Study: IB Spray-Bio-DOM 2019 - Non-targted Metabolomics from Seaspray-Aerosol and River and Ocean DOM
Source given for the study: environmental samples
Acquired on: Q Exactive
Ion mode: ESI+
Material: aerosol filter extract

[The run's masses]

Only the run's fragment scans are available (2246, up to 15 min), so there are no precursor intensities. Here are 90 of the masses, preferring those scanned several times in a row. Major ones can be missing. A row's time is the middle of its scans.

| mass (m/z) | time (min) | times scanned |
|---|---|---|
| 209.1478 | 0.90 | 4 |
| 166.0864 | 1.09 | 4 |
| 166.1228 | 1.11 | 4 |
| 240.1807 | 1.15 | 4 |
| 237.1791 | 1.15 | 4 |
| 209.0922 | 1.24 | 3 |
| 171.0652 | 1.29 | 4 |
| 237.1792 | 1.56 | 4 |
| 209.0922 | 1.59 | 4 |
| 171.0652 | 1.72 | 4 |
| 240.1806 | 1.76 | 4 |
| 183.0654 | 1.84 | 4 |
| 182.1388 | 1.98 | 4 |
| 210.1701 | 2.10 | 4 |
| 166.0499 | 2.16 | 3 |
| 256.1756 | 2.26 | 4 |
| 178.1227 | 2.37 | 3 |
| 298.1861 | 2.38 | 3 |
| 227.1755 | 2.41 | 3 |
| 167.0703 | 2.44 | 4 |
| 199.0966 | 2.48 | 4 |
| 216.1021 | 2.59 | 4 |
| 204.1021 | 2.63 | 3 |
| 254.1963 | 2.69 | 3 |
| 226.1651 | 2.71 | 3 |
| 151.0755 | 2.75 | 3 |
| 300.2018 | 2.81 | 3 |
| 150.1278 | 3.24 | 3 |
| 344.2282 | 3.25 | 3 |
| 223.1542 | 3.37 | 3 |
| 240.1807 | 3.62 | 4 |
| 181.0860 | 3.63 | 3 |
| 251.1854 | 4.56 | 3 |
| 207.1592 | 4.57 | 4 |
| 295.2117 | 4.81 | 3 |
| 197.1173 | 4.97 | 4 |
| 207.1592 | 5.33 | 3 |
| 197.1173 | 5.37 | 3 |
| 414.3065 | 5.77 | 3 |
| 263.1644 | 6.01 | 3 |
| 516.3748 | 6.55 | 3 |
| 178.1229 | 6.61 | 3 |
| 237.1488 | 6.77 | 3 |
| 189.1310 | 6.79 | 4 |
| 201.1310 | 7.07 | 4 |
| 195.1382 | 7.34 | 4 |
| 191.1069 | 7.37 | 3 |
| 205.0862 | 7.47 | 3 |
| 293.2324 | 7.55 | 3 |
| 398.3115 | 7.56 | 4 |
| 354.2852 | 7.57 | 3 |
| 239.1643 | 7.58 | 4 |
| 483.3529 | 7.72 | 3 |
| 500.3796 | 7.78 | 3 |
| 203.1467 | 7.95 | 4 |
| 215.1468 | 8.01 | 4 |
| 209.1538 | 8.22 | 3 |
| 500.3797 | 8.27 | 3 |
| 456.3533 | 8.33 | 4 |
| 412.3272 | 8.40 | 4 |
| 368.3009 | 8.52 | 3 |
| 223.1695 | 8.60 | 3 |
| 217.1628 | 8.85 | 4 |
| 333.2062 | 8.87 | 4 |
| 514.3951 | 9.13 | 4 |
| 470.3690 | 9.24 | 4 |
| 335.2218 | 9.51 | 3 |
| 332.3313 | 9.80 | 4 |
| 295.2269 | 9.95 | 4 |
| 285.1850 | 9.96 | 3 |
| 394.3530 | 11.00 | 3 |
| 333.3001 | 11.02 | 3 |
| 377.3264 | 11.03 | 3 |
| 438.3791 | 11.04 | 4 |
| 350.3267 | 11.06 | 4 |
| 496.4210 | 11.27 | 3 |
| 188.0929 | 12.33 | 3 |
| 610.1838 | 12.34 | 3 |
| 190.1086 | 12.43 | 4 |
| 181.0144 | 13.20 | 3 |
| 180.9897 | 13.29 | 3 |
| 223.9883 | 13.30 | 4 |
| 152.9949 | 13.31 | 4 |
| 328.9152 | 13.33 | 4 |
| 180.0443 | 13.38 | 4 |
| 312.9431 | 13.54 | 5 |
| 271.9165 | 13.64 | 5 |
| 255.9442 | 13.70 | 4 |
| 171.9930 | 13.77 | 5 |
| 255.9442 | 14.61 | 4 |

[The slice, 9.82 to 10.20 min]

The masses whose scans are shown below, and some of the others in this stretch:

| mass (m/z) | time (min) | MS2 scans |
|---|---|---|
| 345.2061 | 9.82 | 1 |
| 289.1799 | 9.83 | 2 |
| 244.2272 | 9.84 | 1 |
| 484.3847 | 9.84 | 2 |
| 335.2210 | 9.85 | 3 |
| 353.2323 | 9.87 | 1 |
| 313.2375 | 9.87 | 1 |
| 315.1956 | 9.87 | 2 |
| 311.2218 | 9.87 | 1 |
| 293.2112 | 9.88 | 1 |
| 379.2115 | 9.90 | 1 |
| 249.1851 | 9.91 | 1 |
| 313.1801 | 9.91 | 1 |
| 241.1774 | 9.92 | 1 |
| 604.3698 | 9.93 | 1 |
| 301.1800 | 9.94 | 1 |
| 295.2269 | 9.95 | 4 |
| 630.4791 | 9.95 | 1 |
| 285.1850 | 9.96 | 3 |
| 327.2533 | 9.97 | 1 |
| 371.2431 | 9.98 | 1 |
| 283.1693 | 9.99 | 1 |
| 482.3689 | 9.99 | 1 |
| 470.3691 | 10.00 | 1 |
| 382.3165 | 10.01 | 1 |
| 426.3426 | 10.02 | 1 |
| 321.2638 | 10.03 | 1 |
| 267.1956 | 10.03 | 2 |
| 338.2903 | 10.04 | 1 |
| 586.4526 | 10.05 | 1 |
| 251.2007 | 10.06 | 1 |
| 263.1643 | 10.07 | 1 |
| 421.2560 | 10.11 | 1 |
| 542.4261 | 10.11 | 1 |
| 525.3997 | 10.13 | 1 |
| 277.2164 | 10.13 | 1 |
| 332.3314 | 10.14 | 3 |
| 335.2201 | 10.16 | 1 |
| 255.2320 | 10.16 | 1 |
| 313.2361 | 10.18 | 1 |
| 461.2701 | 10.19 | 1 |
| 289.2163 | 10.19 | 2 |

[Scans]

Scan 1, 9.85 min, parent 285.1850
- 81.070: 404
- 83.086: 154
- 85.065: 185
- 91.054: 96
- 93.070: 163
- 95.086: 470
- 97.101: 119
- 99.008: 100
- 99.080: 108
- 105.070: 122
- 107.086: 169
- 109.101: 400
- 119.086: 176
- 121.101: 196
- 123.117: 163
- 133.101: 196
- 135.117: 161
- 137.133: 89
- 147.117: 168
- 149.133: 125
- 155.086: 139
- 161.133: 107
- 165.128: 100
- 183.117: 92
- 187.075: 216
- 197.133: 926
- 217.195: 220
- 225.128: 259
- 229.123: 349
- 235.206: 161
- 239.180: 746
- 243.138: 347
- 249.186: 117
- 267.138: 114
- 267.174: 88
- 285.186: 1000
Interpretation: Composition C19H25O2+; not identified further.
Assigned peaks: m/z 285.186 C19H25O2+ (precursor) | m/z 267.174 C19H23O+ loss of H2O | m/z 243.138 C16H19O2+ loss of C3H6 | m/z 239.180 C18H23+ loss of CH2O2 | m/z 229.123 C15H17O2+ loss of C4H8 | m/z 225.128 C16H17O+ loss of C3H8O | m/z 197.133 C15H17+ loss of C4H8O2 | m/z 187.075 C12H11O2+ loss of C7H14 | m/z 183.117 C14H15+ | m/z 165.128 C11H17O+ | m/z 161.133 C12H17+ | m/z 155.086 C12H11+ | m/z 149.133 C11H17+ | m/z 147.117 C11H15+ | m/z 137.133 C10H17+ | m/z 135.117 C10H15+ | m/z 133.101 C10H13+ | m/z 123.117 C9H15+ | m/z 119.086 C9H11+ | m/z 109.101 C8H13+ | m/z 107.086 C8H11+ | m/z 105.070 C8H9+ | m/z 99.080 C6H11O+ | m/z 97.101 C7H13+ | m/z 95.086 C7H11+ | m/z 93.070 C7H9+ | m/z 91.054 C7H7+ | m/z 85.065 C5H9O+ | m/z 83.086 C6H11+ | m/z 81.070 C6H9+

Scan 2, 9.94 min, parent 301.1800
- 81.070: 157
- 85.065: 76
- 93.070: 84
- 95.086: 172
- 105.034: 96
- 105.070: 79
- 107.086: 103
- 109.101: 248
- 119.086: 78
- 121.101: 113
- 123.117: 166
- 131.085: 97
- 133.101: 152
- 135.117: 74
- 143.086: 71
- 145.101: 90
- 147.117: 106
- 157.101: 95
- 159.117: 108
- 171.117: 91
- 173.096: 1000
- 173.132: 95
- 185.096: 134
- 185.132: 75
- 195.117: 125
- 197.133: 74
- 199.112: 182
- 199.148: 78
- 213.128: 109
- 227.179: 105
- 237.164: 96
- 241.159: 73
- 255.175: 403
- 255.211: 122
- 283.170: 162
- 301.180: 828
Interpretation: [M+H]+ of C19H24O3; a weak lead is Angustanoic acid G, CC(=O)c1ccc2c(c1)CCC1C(C)(C(=O)O)CCCC21C or something close to it.
Structure candidates for C19H24O3 [M+H]+, most likely first: Angustanoic acid G, CC(=O)c1ccc2c(c1)CCC1C(C)(C(=O)O)CCCC21C 0.39 | COC(=O)C1(C)CCCC2(C)c3cc(C)ccc3C(=O)CC12 0.06 | none of these 0.55
Assigned peaks: m/z 301.180 C19H25O3+ (precursor) | m/z 283.170 C19H23O2+ loss of H2O | m/z 255.175 C18H23O+ loss of CH2O2 | m/z 241.159 C17H21O+ loss of C2H4O2 | m/z 237.164 C18H21+ loss of CH2O2 + H2O | m/z 227.179 C17H23+ loss of C2H2O3 | m/z 213.128 C15H17O+ loss of C4H8O2 | m/z 199.148 C15H19+ | m/z 199.112 C14H15O+ | m/z 197.133 C15H17+ | m/z 195.117 C15H15+ | m/z 185.132 C14H17+ | m/z 185.096 C13H13O+ | m/z 173.132 C13H17+ | m/z 173.096 C12H13O+ | m/z 171.117 C13H15+ | m/z 159.117 C12H15+ | m/z 157.101 C12H13+ | m/z 147.117 C11H15+ | m/z 145.101 C11H13+ | m/z 143.086 C11H11+ | m/z 135.117 C10H15+ | m/z 133.101 C10H13+ | m/z 131.085 C10H11+ | m/z 123.117 C9H15+ | m/z 119.086 C9H11+ | m/z 109.101 C8H13+ | m/z 107.086 C8H11+ | m/z 105.070 C8H9+ | m/z 105.034 C7H5O+ | m/z 95.086 C7H11+ | m/z 93.070 C7H9+ | m/z 85.065 C5H9O+ | m/z 81.070 C6H9+

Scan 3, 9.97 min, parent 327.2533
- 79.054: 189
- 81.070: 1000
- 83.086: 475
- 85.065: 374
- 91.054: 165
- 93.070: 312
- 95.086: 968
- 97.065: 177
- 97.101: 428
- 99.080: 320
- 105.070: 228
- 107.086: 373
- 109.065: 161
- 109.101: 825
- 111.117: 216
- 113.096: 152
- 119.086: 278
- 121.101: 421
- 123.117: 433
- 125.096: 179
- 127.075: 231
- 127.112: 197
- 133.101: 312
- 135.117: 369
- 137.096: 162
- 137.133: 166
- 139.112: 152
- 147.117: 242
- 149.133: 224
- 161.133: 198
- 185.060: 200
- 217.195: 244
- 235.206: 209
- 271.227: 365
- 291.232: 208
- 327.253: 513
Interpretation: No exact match. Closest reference: FA 18:1;O2 ([M+H-H2O]+ 297.2424), shifted by +30.0106 (+CH2O). That gives C19H35O4+. The link is tentative.
Assigned peaks: m/z 327.253 C19H35O4+ (precursor) | m/z 291.232 C19H31O2+ loss of 2 H2O | m/z 161.133 C12H17+ | m/z 149.133 C11H17+ | m/z 147.117 C11H15+ | m/z 139.112 C9H15O+ | m/z 137.133 C10H17+ | m/z 137.096 C9H13O+ | m/z 135.117 C10H15+ | m/z 133.101 C10H13+ | m/z 127.112 C8H15O+ | m/z 127.075 C7H11O2+ | m/z 125.096 C8H13O+ | m/z 123.117 C9H15+ | m/z 119.086 C9H11+ | m/z 113.096 C7H13O+ | m/z 111.117 C8H15+ | m/z 109.101 C8H13+ | m/z 109.065 C7H9O+ | m/z 107.086 C8H11+ | m/z 105.070 C8H9+ | m/z 99.080 C6H11O+ | m/z 97.101 C7H13+ | m/z 97.065 C6H9O+ | m/z 95.086 C7H11+ | m/z 93.070 C7H9+ | m/z 91.054 C7H7+ | m/z 85.065 C5H9O+ | m/z 83.086 C6H11+ | m/z 81.070 C6H9+ | m/z 79.054 C6H7+

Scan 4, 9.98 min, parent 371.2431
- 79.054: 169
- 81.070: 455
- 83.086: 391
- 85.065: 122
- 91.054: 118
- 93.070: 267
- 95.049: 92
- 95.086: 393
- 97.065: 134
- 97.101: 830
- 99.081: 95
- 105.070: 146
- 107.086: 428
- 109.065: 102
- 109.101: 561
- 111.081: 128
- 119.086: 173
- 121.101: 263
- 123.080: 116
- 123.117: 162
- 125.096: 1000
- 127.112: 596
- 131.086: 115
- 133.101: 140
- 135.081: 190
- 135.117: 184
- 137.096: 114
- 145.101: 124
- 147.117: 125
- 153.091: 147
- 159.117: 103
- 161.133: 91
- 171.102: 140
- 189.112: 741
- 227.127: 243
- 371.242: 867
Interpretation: Tentative composition C20H35O6+.
Assigned peaks: m/z 371.242 C20H35O6+ (precursor) | m/z 227.127 C12H19O4+ | m/z 189.112 C9H17O4+ | m/z 171.102 C9H15O3+ | m/z 161.133 C12H17+ | m/z 159.117 C12H15+ | m/z 153.091 C9H13O2+ | m/z 147.117 C11H15+ | m/z 145.101 C11H13+ | m/z 137.096 C9H13O+ | m/z 135.117 C10H15+ | m/z 135.081 C9H11O+ | m/z 133.101 C10H13+ | m/z 131.086 C10H11+ | m/z 127.112 C8H15O+ | m/z 125.096 C8H13O+ | m/z 123.117 C9H15+ | m/z 123.080 C8H11O+ | m/z 119.086 C9H11+ | m/z 111.081 C7H11O+ | m/z 109.101 C8H13+ | m/z 109.065 C7H9O+ | m/z 107.086 C8H11+ | m/z 105.070 C8H9+ | m/z 99.081 C6H11O+ | m/z 97.101 C7H13+ | m/z 97.065 C6H9O+ | m/z 95.086 C7H11+ | m/z 95.049 C6H7O+ | m/z 93.070 C7H9+ | m/z 91.054 C7H7+ | m/z 85.065 C5H9O+ | m/z 83.086 C6H11+ | m/z 81.070 C6H9+ | m/z 79.054 C6H7+

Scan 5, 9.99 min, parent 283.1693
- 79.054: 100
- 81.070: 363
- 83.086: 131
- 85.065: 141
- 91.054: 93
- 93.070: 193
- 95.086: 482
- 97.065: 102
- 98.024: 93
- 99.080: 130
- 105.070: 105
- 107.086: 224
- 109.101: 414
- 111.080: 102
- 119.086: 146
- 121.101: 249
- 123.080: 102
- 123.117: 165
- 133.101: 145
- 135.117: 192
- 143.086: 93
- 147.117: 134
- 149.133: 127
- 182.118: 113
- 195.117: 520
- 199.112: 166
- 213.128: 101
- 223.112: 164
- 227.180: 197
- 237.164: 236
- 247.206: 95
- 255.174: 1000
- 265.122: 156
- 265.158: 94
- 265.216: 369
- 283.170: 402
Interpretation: Comes out with scan 2, and together they fit one molecule, C19H24O3, as [M+H]+ there and [M+H-H2O]+ here. So this ion is probably C19H23O2+.
Assigned peaks: m/z 283.170 C19H23O2+ (precursor) | m/z 255.174 C18H23O+ loss of CO | m/z 237.164 C18H21+ loss of CH2O2 | m/z 227.180 C17H23+ loss of C2O2 | m/z 223.112 C16H15O+ loss of C3H8O | m/z 213.128 C15H17O+ loss of C4H6O | m/z 199.112 C14H15O+ loss of C5H8O | m/z 195.117 C15H15+ loss of C4H8O2 | m/z 149.133 C11H17+ | m/z 147.117 C11H15+ | m/z 143.086 C11H11+ | m/z 135.117 C10H15+ | m/z 133.101 C10H13+ | m/z 123.117 C9H15+ | m/z 123.080 C8H11O+ | m/z 119.086 C9H11+ | m/z 111.080 C7H11O+ | m/z 109.101 C8H13+ | m/z 107.086 C8H11+ | m/z 105.070 C8H9+ | m/z 99.080 C6H11O+ | m/z 97.065 C6H9O+ | m/z 95.086 C7H11+ | m/z 93.070 C7H9+ | m/z 91.054 C7H7+ | m/z 85.065 C5H9O+ | m/z 83.086 C6H11+ | m/z 81.070 C6H9+ | m/z 79.054 C6H7+

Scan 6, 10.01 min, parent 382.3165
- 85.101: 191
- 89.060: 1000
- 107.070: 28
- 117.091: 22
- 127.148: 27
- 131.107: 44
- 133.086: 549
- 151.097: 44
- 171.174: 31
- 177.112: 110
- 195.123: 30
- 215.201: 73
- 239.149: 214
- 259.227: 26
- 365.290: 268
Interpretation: C19H44NO6+; most likely C19H40O6 as [M+NH4]+. No structure assigned.
Assigned peaks: m/z 365.290 C19H41O6+ loss of NH3 | m/z 239.149 C10H23O6+ | m/z 177.112 C8H17O4+ | m/z 151.097 C6H15O4+ | m/z 133.086 C6H13O3+ | m/z 131.107 C7H15O2+ | m/z 89.060 C4H9O2+ | m/z 85.101 C6H13+

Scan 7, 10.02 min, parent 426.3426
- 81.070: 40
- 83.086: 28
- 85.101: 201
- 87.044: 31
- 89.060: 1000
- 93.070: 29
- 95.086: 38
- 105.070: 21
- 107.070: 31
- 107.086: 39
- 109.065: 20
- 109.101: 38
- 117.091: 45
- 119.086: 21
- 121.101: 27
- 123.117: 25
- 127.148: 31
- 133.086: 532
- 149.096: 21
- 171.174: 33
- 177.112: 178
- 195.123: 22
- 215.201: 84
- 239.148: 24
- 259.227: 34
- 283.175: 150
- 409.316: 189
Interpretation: C21H48NO7+; most likely C21H44O7 as [M+NH4]+. No structure assigned. Likely class: Organooxygen compounds.
Structure candidates for C21H44O7 [M+NH4]+, most likely first: CCCCCCCCCOCCOCCOCCOCCOCCOCCO 0.49 | none of these 0.51
Assigned peaks: m/z 409.316 C21H45O7+ loss of NH3 | m/z 283.175 C12H27O7+ | m/z 215.201 C13H27O2+ | m/z 177.112 C8H17O4+ | m/z 133.086 C6H13O3+ | m/z 117.091 C6H13O2+ | m/z 89.060 C4H9O2+ | m/z 85.101 C6H13+ | m/z 81.070 C6H9+

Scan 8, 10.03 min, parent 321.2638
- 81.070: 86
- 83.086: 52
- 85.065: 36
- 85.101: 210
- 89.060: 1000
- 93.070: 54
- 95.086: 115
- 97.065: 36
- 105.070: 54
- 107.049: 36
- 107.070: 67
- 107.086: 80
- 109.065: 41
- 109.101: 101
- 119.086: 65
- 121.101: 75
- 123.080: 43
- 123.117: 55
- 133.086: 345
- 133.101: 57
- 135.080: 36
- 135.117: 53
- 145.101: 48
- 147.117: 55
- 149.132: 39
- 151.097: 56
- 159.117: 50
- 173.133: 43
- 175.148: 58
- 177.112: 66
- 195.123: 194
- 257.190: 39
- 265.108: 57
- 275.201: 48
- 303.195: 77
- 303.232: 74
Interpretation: [M+H]+ of C17H36O5; a weak lead is 2-[2-[2-(2-nonoxyethoxy)ethoxy]ethoxy]ethanol, CCCCCCCCCOCCOCCOCCOCCO or something close to it. Likely class: Organooxygen compounds.
Structure candidates for C17H36O5 [M+H]+, most likely first: 2-[2-[2-(2-nonoxyethoxy)ethoxy]ethoxy]ethanol, CCCCCCCCCOCCOCCOCCOCCO 0.20 | none of these 0.80
Assigned peaks: m/z 195.123 C8H19O5+ | m/z 175.148 C13H19+ | m/z 173.133 C13H17+ | m/z 159.117 C12H15+ | m/z 151.097 C6H15O4+ | m/z 147.117 C11H15+ | m/z 145.101 C11H13+ | m/z 135.117 C10H15+ | m/z 133.101 C10H13+ | m/z 123.117 C9H15+ | m/z 123.080 C8H11O+ | m/z 119.086 C9H11+ | m/z 109.101 C8H13+ | m/z 109.065 C7H9O+ | m/z 107.086 C8H11+ | m/z 107.070 C4H11O3+ | m/z 105.070 C8H9+ | m/z 95.086 C7H11+ | m/z 93.070 C7H9+ | m/z 85.101 C6H13+ | m/z 83.086 C6H11+ | m/z 81.070 C6H9+

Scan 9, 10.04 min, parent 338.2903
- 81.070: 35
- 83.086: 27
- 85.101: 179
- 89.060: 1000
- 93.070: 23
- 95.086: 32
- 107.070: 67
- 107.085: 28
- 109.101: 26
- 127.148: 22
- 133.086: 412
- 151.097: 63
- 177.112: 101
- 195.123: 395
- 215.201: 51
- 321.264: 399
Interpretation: Comes out with scan 8, and the two masses fit one molecule, C17H36O5, as [M+H]+ there and [M+NH4]+ here. So this ion is probably C17H40NO5+.
Structure candidates for C17H36O5 [M+NH4]+, most likely first: 2-[2-[2-(2-nonoxyethoxy)ethoxy]ethoxy]ethanol, CCCCCCCCCOCCOCCOCCOCCO 0.34 | 2-[2-[2-[2-(7-methyloctoxy)ethoxy]ethoxy]ethoxy]ethanol, CC(C)CCCCCCOCCOCCOCCOCCO 0.06 | none of these 0.60
Assigned peaks: m/z 321.264 C17H37O5+ loss of NH3 | m/z 195.123 C8H19O5+ | m/z 151.097 C6H15O4+ | m/z 107.070 C4H11O3+ | m/z 85.101 C6H13+

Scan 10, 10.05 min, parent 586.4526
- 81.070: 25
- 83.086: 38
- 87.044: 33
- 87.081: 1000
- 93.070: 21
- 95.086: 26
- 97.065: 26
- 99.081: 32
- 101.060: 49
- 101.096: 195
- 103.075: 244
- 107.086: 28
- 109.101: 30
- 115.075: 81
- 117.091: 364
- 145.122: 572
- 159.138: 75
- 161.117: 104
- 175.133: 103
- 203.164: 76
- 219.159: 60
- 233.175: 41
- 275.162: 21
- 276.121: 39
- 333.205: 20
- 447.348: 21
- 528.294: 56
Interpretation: C29H64NO10+; most likely C29H60O10 as [M+NH4]+. No structure assigned. Likely class: Organooxygen compounds.
Assigned peaks: m/z 233.175 C12H25O4+ | m/z 219.159 C11H23O4+ | m/z 203.164 C11H23O3+ | m/z 175.133 C9H19O3+ | m/z 161.117 C8H17O3+ | m/z 159.138 C9H19O2+ | m/z 145.122 C8H17O2+ | m/z 117.091 C6H13O2+ | m/z 115.075 C6H11O2+ | m/z 103.075 C5H11O2+ | m/z 101.096 C6H13O+ | m/z 101.060 C5H9O2+ | m/z 87.081 C5H11O+

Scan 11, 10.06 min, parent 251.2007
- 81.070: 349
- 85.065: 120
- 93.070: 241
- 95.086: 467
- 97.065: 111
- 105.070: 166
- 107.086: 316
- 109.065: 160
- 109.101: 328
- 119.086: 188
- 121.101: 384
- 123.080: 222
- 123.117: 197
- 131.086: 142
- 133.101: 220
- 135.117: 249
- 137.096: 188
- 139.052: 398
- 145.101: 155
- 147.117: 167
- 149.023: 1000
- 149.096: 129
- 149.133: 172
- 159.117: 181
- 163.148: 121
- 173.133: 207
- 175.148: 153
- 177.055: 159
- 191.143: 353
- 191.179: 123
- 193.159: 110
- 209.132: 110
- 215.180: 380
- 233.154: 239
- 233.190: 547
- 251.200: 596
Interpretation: Composition C16H27O2+; not identified further.
Assigned peaks: m/z 251.200 C16H27O2+ (precursor) | m/z 233.190 C16H25O+ loss of H2O | m/z 215.180 C16H23+ loss of 2 H2O | m/z 193.159 C13H21O+ loss of C3H6O | m/z 191.179 C14H23+ loss of C2H4O2 | m/z 191.143 C13H19O+ loss of C3H8O | m/z 175.148 C13H19+ loss of C3H8O2 | m/z 173.133 C13H17+ | m/z 163.148 C12H19+ loss of C4H8O2 | m/z 149.133 C11H17+ | m/z 149.096 C10H13O+ | m/z 147.117 C11H15+ | m/z 137.096 C9H13O+ | m/z 135.117 C10H15+ | m/z 133.101 C10H13+ | m/z 131.086 C10H11+ | m/z 123.117 C9H15+ | m/z 123.080 C8H11O+ | m/z 119.086 C9H11+ | m/z 109.101 C8H13+ | m/z 109.065 C7H9O+ | m/z 107.086 C8H11+ | m/z 105.070 C8H9+ | m/z 97.065 C6H9O+ | m/z 95.086 C7H11+ | m/z 93.070 C7H9+ | m/z 85.065 C5H9O+ | m/z 81.070 C6H9+

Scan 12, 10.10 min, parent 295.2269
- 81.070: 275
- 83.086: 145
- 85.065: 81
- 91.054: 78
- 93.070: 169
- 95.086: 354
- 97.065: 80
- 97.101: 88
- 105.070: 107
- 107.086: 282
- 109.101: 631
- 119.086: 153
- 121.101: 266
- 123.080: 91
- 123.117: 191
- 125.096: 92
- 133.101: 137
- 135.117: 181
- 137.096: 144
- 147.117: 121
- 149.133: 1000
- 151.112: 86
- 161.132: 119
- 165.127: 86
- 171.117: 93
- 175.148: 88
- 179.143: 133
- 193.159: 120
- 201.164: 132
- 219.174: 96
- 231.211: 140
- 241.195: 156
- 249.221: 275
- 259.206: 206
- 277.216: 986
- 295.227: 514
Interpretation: Composition C18H31O3+; not identified further.
Assigned peaks: m/z 295.227 C18H31O3+ (precursor) | m/z 277.216 C18H29O2+ loss of H2O | m/z 259.206 C18H27O+ loss of 2 H2O | m/z 249.221 C17H29O+ loss of CH2O2 | m/z 241.195 C18H25+ loss of 3 H2O | m/z 231.211 C17H27+ loss of CH2O2 + H2O | m/z 219.174 C15H23O+ loss of C3H8O2 | m/z 201.164 C15H21+ | m/z 193.159 C13H21O+ | m/z 179.143 C12H19O+ | m/z 175.148 C13H19+ | m/z 165.127 C11H17O+ | m/z 161.132 C12H17+ | m/z 151.112 C10H15O+ | m/z 149.133 C11H17+ | m/z 147.117 C11H15+ | m/z 137.096 C9H13O+ | m/z 135.117 C10H15+ | m/z 133.101 C10H13+ | m/z 125.096 C8H13O+ | m/z 123.117 C9H15+ | m/z 123.080 C8H11O+ | m/z 119.086 C9H11+ | m/z 109.101 C8H13+ | m/z 107.086 C8H11+ | m/z 105.070 C8H9+ | m/z 97.101 C7H13+ | m/z 97.065 C6H9O+ | m/z 95.086 C7H11+ | m/z 93.070 C7H9+ | m/z 91.054 C7H7+ | m/z 85.065 C5H9O+ | m/z 83.086 C6H11+ | m/z 81.070 C6H9+

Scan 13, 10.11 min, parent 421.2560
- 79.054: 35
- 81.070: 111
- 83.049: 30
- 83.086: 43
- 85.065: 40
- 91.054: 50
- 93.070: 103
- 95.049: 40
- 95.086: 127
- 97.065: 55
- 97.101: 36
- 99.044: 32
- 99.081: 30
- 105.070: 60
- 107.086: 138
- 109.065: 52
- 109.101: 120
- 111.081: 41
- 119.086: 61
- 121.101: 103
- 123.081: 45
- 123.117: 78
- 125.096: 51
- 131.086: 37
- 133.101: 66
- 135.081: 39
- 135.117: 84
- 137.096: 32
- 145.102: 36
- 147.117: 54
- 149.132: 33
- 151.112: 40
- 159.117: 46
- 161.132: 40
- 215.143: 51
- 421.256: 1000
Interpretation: Tentative composition C22H38NaO6+. This ion alone may not settle the call.
Assigned peaks: m/z 421.256 C22H38NaO6+ (precursor) | m/z 215.143 C15H19O+ | m/z 161.132 C12H17+ | m/z 159.117 C12H15+ | m/z 151.112 C10H15O+ | m/z 149.132 C11H17+ | m/z 147.117 C11H15+ | m/z 145.102 C11H13+ | m/z 137.096 C9H13O+ | m/z 135.117 C10H15+ | m/z 135.081 C9H11O+ | m/z 133.101 C10H13+ | m/z 131.086 C10H11+ | m/z 125.096 C8H13O+ | m/z 123.117 C9H15+ | m/z 123.081 C8H11O+ | m/z 119.086 C9H11+ | m/z 111.081 C7H11O+ | m/z 109.101 C8H13+ | m/z 109.065 C7H9O+ | m/z 107.086 C8H11+ | m/z 105.070 C8H9+ | m/z 99.081 C6H11O+ | m/z 99.044 C5H7O2+ | m/z 97.101 C7H13+ | m/z 97.065 C6H9O+ | m/z 95.086 C7H11+ | m/z 95.049 C6H7O+ | m/z 93.070 C7H9+ | m/z 91.054 C7H7+ | m/z 85.065 C5H9O+ | m/z 83.086 C6H11+ | m/z 83.049 C5H7O+ | m/z 81.070 C6H9+ | m/z 79.054 C6H7+

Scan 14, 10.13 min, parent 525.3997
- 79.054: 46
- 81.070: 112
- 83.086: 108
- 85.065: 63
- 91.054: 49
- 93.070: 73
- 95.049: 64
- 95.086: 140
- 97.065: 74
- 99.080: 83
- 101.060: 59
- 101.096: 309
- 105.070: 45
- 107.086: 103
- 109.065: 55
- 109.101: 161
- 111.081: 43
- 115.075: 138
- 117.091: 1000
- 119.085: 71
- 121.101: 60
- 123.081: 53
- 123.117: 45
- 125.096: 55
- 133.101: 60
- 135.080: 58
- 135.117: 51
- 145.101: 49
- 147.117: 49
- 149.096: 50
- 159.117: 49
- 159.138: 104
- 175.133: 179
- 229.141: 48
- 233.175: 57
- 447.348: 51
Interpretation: C27H57O9+; most likely C27H56O9 as [M+H]+. No structure assigned. Likely class: Organooxygen compounds.
Structure candidates for C27H56O9 [M+H]+, most likely first: CCCOC(C)COC(C)COC(C)COC(C)COC(C)COC(C)COC(C)COC(C)CO 0.10 | CC(O)COC(C)COC(C)COC(C)COC(C)COC(C)COC(C)COC(C)COC(C)C (in silico) 0.05 | none of these 0.85
Assigned peaks: m/z 233.175 C12H25O4+ | m/z 175.133 C9H19O3+ | m/z 159.138 C9H19O2+ | m/z 159.117 C12H15+ | m/z 149.096 C10H13O+ | m/z 147.117 C11H15+ | m/z 145.101 C11H13+ | m/z 135.117 C10H15+ | m/z 135.080 C9H11O+ | m/z 133.101 C10H13+ | m/z 125.096 C8H13O+ | m/z 123.117 C9H15+ | m/z 123.081 C8H11O+ | m/z 119.085 C9H11+ | m/z 117.091 C6H13O2+ | m/z 115.075 C6H11O2+ | m/z 111.081 C7H11O+ | m/z 109.101 C8H13+ | m/z 109.065 C7H9O+ | m/z 107.086 C8H11+ | m/z 105.070 C8H9+ | m/z 101.096 C6H13O+ | m/z 101.060 C5H9O2+ | m/z 99.080 C6H11O+ | m/z 97.065 C6H9O+ | m/z 95.086 C7H11+ | m/z 95.049 C6H7O+ | m/z 93.070 C7H9+ | m/z 91.054 C7H7+ | m/z 85.065 C5H9O+ | m/z 83.086 C6H11+ | m/z 81.070 C6H9+ | m/z 79.054 C6H7+

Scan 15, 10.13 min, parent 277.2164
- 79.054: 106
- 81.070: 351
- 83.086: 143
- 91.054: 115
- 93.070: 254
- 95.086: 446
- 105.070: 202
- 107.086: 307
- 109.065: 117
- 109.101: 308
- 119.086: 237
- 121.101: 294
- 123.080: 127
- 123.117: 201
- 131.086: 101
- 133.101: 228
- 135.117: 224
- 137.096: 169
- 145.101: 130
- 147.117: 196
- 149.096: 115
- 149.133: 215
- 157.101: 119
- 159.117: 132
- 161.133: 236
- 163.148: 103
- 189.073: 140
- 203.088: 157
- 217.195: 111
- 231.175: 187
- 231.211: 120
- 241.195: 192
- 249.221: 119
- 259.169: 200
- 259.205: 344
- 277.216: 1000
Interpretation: Composition C18H29O2+; not identified further.
Assigned peaks: m/z 277.216 C18H29O2+ (precursor) | m/z 259.205 C18H27O+ loss of H2O | m/z 249.221 C17H29O+ loss of CO | m/z 241.195 C18H25+ loss of 2 H2O | m/z 231.211 C17H27+ loss of CH2O2 | m/z 231.175 C16H23O+ loss of C2H6O | m/z 217.195 C16H25+ loss of C2H4O2 | m/z 163.148 C12H19+ | m/z 161.133 C12H17+ | m/z 159.117 C12H15+ | m/z 149.133 C11H17+ | m/z 149.096 C10H13O+ | m/z 147.117 C11H15+ | m/z 145.101 C11H13+ | m/z 137.096 C9H13O+ | m/z 135.117 C10H15+ | m/z 133.101 C10H13+ | m/z 131.086 C10H11+ | m/z 123.117 C9H15+ | m/z 123.080 C8H11O+ | m/z 119.086 C9H11+ | m/z 109.101 C8H13+ | m/z 109.065 C7H9O+ | m/z 107.086 C8H11+ | m/z 105.070 C8H9+ | m/z 95.086 C7H11+ | m/z 93.070 C7H9+ | m/z 91.054 C7H7+ | m/z 83.086 C6H11+ | m/z 81.070 C6H9+ | m/z 79.054 C6H7+

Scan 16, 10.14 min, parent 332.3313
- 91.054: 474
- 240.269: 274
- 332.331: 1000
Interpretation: [M]+ of C23H42N: Benzyl-dimethyl-tetradecylammonium, CCCCCCCCCCCCCC[N+](C)(C)Cc1ccccc1, or an isomer much like it. Likely class: Benzene and substituted derivatives.
Assigned peaks: m/z 332.331 C23H42N+ (precursor) | m/z 240.269 C16H34N+ loss of C7H8 | m/z 91.054 C7H7+

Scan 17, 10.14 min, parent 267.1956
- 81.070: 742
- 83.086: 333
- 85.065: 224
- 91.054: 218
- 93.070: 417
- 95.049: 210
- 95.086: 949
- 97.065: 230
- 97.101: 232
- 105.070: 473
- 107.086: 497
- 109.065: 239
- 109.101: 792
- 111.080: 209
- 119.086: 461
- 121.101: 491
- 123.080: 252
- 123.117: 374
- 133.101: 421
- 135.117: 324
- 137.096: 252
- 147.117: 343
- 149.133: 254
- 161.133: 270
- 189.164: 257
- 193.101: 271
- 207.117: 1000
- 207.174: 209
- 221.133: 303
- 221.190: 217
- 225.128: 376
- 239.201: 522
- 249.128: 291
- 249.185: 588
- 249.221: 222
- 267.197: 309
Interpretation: Composition C16H27O3+; not identified further.
Structure candidates for C16H26O3 [M+H]+, most likely first: 3-[(E)-dodec-1-enyl]oxolane-2,5-dione, CCCCCCCCCCC=CC1CC(=O)OC1=O 0.05 | CCC(=CCCC(C)=CC(=O)O)CCC1OC1(C)C 0.03 | none of these 0.92
Assigned peaks: m/z 267.197 C16H27O3+ (precursor) | m/z 249.185 C16H25O2+ loss of H2O | m/z 239.201 C15H27O2+ loss of CO | m/z 221.190 C15H25O+ loss of CH2O2 | m/z 207.174 C14H23O+ loss of C2H4O2 | m/z 189.164 C14H21+ loss of C2H6O3 | m/z 161.133 C12H17+ | m/z 149.133 C11H17+ | m/z 147.117 C11H15+ | m/z 137.096 C9H13O+ | m/z 135.117 C10H15+ | m/z 133.101 C10H13+ | m/z 123.117 C9H15+ | m/z 123.080 C8H11O+ | m/z 119.086 C9H11+ | m/z 111.080 C7H11O+ | m/z 109.101 C8H13+ | m/z 109.065 C7H9O+ | m/z 107.086 C8H11+ | m/z 105.070 C8H9+ | m/z 97.101 C7H13+ | m/z 97.065 C6H9O+ | m/z 95.086 C7H11+ | m/z 95.049 C6H7O+ | m/z 93.070 C7H9+ | m/z 91.054 C7H7+ | m/z 85.065 C5H9O+ | m/z 83.086 C6H11+ | m/z 81.070 C6H9+

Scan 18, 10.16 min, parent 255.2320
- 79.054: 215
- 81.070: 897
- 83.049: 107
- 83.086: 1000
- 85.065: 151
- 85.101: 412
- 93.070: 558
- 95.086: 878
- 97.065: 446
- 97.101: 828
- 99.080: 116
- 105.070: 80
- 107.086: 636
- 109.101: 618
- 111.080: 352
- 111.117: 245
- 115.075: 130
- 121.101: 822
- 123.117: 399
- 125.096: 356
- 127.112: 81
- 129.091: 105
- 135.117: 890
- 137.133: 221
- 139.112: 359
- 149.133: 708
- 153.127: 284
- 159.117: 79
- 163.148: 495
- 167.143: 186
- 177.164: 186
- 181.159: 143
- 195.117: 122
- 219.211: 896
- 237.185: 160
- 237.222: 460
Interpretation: Composition C16H31O2+; not identified further. Likely class: Fatty Acyls.
Assigned peaks: m/z 237.222 C16H29O+ loss of H2O | m/z 219.211 C16H27+ loss of 2 H2O | m/z 181.159 C12H21O+ loss of C4H10O | m/z 177.164 C13H21+ | m/z 167.143 C11H19O+ loss of C5H12O | m/z 153.127 C10H17O+ | m/z 139.112 C9H15O+ | m/z 137.133 C10H17+ | m/z 135.117 C10H15+ | m/z 129.091 C7H13O2+ | m/z 127.112 C8H15O+ | m/z 125.096 C8H13O+ | m/z 123.117 C9H15+ | m/z 115.075 C6H11O2+ | m/z 111.117 C8H15+ | m/z 111.080 C7H11O+ | m/z 109.101 C8H13+ | m/z 107.086 C8H11+ | m/z 105.070 C8H9+ | m/z 99.080 C6H11O+ | m/z 97.101 C7H13+ | m/z 97.065 C6H9O+ | m/z 95.086 C7H11+ | m/z 93.070 C7H9+ | m/z 85.101 C6H13+ | m/z 85.065 C5H9O+ | m/z 83.086 C6H11+ | m/z 83.049 C5H7O+ | m/z 81.070 C6H9+ | m/z 79.054 C6H7+

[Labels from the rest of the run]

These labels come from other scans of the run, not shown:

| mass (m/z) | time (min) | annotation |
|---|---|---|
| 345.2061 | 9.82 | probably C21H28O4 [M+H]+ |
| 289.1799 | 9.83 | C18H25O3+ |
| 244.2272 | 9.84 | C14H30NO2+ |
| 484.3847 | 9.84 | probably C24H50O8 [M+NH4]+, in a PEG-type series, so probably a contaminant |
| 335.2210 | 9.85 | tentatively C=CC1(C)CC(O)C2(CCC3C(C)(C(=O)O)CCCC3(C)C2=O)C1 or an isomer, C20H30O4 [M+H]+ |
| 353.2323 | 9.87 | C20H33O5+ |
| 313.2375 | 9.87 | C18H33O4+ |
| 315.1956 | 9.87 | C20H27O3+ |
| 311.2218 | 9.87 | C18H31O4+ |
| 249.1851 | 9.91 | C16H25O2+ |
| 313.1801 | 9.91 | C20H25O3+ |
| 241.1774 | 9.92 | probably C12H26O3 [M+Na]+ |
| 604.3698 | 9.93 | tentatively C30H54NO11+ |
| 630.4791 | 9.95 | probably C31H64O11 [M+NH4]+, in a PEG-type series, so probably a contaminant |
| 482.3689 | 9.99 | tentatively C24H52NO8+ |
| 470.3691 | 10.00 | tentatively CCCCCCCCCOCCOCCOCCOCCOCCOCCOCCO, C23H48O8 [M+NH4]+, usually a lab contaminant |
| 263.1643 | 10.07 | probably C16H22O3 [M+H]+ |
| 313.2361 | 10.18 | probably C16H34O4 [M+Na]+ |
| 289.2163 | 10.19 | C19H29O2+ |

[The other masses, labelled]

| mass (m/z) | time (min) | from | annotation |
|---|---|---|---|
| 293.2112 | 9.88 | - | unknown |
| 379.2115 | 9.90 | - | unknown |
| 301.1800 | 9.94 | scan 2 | tentatively Angustanoic acid G or an isomer, C19H24O3 [M+H]+ |
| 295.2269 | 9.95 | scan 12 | C18H31O3+ |
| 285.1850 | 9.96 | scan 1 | C19H25O2+ |
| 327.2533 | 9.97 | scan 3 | C19H35O4+ |
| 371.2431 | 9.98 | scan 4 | tentatively C20H35O6+ |
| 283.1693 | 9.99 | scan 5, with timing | probably [M+H-H2O]+ of the molecule that gives 301.1800 (tentatively Angustanoic acid G or an isomer) |
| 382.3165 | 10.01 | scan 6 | probably C19H40O6 [M+NH4]+ |
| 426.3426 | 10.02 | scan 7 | probably C21H44O7 [M+NH4]+ |
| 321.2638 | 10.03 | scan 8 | tentatively 2-[2-[2-(2-nonoxyethoxy)ethoxy]ethoxy]ethanol or an isomer, C17H36O5 [M+H]+, usually a lab contaminant |
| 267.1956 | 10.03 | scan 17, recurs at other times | C16H27O3+ (perhaps background, or a peak's tail) |
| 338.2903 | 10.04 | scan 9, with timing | probably [M+NH4]+ of the molecule that gives 321.2638 (C17H36O5), usually a lab contaminant |
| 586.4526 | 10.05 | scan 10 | probably C29H60O10 [M+NH4]+, in a PEG-type series, so probably a contaminant |
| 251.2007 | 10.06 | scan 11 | C16H27O2+ |
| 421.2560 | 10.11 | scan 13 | tentatively C22H38NaO6+ |
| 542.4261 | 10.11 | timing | probably [M+NH4]+ of the molecule that gives 525.3997 (C27H56O9) |
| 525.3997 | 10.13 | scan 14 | probably C27H56O9 [M+H]+ |
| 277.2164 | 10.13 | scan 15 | C18H29O2+ |
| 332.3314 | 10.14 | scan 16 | Benzyl-dimethyl-tetradecylammonium or an isomer, C23H42N [M]+, usually a lab contaminant |
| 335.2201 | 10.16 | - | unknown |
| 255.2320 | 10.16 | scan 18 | C16H31O2+ |
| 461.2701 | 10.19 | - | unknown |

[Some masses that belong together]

- At 9.94 min, 2 masses probably come from one molecule, tentatively Angustanoic acid G or an isomer (C19H24O3): 301.1800 [M+H]+ and 283.1693 [M+H-H2O]+.
- At 10.03 min, 2 masses probably come from one molecule, tentatively 2-[2-[2-(2-nonoxyethoxy)ethoxy]ethoxy]ethanol or an isomer (C17H36O5), usually a lab contaminant: 321.2638 [M+H]+ and 338.2903 [M+NH4]+.
- At 10.13 min, 2 masses probably come from one molecule, C27H56O9: 525.3997 [M+H]+ and 542.4261 [M+NH4]+.